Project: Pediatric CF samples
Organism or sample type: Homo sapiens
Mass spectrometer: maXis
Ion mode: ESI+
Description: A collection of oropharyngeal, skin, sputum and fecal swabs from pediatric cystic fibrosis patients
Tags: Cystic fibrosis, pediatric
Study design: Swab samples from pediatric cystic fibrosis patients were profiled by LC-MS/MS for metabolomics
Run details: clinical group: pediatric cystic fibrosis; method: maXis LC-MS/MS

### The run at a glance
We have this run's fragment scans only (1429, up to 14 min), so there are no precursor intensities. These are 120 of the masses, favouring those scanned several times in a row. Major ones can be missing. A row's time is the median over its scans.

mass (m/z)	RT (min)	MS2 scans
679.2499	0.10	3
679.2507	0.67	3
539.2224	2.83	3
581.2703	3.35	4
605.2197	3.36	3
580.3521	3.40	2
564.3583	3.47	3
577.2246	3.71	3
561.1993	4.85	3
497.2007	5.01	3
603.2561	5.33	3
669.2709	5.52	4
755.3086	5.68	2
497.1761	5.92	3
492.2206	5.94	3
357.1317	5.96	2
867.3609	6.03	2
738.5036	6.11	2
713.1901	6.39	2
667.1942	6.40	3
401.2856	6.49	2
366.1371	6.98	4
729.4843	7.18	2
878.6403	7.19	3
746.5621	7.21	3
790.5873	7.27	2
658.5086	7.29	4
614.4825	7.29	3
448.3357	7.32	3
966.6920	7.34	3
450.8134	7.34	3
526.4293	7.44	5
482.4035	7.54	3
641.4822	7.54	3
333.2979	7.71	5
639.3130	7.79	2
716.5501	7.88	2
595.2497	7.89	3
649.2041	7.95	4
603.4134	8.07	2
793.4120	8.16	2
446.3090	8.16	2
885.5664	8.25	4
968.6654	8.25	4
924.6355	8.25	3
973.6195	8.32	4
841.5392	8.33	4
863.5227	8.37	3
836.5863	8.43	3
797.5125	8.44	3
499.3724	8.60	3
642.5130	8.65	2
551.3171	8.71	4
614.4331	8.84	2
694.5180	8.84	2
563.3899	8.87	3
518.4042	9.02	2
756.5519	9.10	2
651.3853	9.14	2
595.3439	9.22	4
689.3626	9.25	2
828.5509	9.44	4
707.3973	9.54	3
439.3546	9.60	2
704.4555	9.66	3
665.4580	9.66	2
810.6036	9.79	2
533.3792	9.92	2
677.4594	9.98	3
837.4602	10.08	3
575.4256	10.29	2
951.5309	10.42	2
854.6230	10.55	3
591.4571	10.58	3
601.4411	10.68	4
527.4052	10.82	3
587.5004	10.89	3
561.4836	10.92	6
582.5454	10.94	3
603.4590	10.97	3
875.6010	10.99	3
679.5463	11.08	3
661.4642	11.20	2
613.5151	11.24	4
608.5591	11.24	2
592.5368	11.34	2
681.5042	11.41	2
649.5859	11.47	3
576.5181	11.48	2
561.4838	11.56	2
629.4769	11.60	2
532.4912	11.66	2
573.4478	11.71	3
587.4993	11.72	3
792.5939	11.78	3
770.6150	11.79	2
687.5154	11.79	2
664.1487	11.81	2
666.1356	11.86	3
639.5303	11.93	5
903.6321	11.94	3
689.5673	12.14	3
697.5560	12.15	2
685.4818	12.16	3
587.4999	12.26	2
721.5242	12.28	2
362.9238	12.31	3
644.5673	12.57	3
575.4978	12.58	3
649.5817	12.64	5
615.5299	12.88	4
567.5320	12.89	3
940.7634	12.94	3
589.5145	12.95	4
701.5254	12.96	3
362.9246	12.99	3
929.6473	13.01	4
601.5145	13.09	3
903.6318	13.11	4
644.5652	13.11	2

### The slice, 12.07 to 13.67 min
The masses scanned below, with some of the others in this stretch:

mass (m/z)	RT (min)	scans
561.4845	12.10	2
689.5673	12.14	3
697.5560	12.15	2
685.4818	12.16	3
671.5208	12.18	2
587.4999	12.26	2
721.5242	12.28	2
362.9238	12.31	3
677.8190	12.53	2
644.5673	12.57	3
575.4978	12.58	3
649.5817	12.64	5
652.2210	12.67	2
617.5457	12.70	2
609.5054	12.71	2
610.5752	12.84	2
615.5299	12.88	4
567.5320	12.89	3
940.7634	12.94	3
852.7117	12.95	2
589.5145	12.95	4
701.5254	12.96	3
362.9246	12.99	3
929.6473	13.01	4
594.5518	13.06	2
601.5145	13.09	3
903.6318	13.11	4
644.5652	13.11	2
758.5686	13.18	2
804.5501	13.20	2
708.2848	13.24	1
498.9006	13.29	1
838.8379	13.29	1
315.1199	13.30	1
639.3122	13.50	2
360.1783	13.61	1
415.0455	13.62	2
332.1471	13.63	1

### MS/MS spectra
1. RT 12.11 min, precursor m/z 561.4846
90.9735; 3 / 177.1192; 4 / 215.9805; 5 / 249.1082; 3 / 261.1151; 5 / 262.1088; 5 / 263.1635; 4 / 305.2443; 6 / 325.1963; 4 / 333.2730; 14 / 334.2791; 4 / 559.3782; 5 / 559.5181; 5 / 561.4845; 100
Best ion formula, uncertain: C36H65O4+. A better scan would help confirm this.

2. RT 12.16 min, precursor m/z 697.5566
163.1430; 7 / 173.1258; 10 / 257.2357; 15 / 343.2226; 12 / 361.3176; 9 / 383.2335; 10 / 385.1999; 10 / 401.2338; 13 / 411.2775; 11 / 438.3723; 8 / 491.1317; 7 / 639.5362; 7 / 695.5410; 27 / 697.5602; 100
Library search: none. Formula: undetermined. Small ions: 163.1430 C7H19N2O2+.

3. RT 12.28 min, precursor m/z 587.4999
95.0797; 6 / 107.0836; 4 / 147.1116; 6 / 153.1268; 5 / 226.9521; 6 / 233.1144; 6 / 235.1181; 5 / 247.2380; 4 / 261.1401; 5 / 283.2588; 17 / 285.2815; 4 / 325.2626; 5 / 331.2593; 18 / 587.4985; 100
Best ion formula, uncertain: C36H68NaO4+. A better scan would help confirm this.

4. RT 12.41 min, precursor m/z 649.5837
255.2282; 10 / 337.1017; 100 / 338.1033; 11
Best ion formula, uncertain: C40H77N2O4+. This ion alone may not settle the call.

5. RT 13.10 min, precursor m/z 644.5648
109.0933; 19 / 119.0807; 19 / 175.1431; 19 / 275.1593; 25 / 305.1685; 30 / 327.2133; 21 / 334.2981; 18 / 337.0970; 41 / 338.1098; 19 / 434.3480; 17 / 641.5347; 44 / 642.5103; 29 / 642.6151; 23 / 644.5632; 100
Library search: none. Formula: undetermined. Small ions: 119.0807 C4H11N2O2+.

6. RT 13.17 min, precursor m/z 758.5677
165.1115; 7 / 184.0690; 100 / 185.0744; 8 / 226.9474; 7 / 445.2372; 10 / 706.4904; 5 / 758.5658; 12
Ion formula C42H81NO8P+; adduct and structure open.

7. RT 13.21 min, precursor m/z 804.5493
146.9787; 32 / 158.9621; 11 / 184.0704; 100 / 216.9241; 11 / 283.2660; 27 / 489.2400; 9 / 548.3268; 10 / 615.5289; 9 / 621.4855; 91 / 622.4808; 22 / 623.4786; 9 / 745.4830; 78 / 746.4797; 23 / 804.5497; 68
Best ion formula, uncertain: C44H80NNaO8P+. Likely class: Glycerophospholipids.
Peaks: 804.5497: C44H80NNaO8P+ (precursor); 746.4797: C41H72NaO8P+•; 615.5289: C38H72NaO4+ (C6H8NO4P lost)

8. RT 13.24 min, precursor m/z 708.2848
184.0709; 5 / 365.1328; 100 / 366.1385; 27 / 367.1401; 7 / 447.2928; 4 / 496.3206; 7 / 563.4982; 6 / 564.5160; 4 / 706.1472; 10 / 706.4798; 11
Best ion formula, uncertain: C40H44NaO10+. The selected precursor is its M+1 isotope peak.

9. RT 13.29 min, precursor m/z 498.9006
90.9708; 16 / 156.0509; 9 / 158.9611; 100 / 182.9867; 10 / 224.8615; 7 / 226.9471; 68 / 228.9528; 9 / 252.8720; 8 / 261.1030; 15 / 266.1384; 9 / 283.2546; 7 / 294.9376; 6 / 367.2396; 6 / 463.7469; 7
Likely salt cluster ion.

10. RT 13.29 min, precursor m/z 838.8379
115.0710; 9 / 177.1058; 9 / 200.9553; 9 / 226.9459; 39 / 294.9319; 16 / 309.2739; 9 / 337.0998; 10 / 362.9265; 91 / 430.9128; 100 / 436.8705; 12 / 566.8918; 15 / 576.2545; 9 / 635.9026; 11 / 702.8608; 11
Likely salt cluster ion. A better scan would help confirm this.

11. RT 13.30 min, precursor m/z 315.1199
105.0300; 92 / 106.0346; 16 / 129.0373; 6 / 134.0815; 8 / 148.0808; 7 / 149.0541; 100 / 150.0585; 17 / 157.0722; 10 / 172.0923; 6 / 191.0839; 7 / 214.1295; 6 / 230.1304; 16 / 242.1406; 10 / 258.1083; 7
Ion formula C18H19O5+; adduct and structure open. Some main peaks are unassigned, so the spectrum may be mixed.

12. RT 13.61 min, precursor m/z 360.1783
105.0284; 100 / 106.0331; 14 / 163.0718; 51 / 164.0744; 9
Best ion formula, uncertain: C20H26NO5+. A better scan would help confirm this. Some main peaks are unassigned, so the spectrum may be mixed.

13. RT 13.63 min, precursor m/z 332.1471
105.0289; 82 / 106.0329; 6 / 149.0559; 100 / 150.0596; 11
Best ion formula, uncertain: C18H22NO5+. A better scan would help confirm this. Some main peaks are unassigned, so the spectrum may be mixed.

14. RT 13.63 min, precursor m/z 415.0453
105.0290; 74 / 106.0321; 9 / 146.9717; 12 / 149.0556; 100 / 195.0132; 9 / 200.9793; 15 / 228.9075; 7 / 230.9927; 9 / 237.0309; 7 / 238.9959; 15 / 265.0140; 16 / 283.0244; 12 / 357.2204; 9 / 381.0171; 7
Likely CCOC(=O)c1ccccc1S(=O)(=O)NC(=O)Nc1nc(Cl)cc(OC)n1 (C15H15ClN4O6S, [M+H]+).
Peaks: 283.0244: C7H12ClN4O4S+ (C8H4O2 lost); 265.0140: C7H10ClN4O3S+ (C8H6O3 lost); 149.0556: C4H9N2O4+; 146.9717: C4H2ClNO3+•; 105.0290: C2H5N2O3+
Ranked candidates for C15H15ClN4O6S [M+H]+: CCOC(=O)c1ccccc1S(=O)(=O)NC(=O)Nc1nc(Cl)cc(OC)n1: 0.83; other: 0.17

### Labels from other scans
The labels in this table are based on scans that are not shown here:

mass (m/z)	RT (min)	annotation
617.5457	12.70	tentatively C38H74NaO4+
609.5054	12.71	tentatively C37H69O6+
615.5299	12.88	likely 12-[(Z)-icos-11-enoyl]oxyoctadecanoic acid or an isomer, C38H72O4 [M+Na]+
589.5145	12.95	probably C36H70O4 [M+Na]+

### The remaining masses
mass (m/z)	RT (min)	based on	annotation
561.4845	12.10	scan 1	tentatively C36H65O4+
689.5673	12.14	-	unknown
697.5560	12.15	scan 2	unknown
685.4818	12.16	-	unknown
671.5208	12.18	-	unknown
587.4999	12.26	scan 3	tentatively C36H68NaO4+
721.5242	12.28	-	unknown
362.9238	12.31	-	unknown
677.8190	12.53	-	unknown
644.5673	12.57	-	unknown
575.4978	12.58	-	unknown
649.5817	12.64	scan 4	tentatively C40H77N2O4+
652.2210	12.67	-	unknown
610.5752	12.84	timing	probably [M+NH4]+ of the molecule that gives 615.5299 (likely 12-[(Z)-icos-11-enoyl]oxyoctadecanoic acid or an isomer)
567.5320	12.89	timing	probably [M+H]+ of the molecule that gives 589.5145 (C36H70O4)
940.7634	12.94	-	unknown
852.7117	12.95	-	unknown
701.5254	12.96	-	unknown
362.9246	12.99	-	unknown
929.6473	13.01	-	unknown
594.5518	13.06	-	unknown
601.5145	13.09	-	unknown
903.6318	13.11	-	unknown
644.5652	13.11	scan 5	unknown
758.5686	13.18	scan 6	probably C42H81NO8P+
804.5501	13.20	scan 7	tentatively C44H80NNaO8P+
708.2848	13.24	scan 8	perhaps an isotope peak of C40H44NaO10+
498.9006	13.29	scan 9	probably a salt cluster ion
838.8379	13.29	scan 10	probably a salt cluster ion
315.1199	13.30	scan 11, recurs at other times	probably C18H19O5+ (the spectrum may be mixed) (perhaps background, or a peak's tail)
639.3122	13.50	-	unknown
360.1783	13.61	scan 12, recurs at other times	tentatively C20H26NO5+ (the spectrum may be mixed) (perhaps background, or a peak's tail)
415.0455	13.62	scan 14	likely CCOC(=O)c1ccccc1S(=O)(=O)NC(=O)Nc1nc(Cl)cc(OC)n1, C15H15ClN4O6S [M+H]+
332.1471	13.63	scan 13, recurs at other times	tentatively C18H22NO5+ (the spectrum may be mixed) (perhaps background, or a peak's tail)

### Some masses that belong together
- At 12.88 min, 2 masses probably come from one molecule, likely 12-[(Z)-icos-11-enoyl]oxyoctadecanoic acid or an isomer (C38H72O4): 615.5299 [M+Na]+ and 610.5752 [M+NH4]+.
- At 12.95 min, 2 masses probably come from one molecule, C36H70O4: 589.5145 [M+Na]+ and 567.5320 [M+H]+.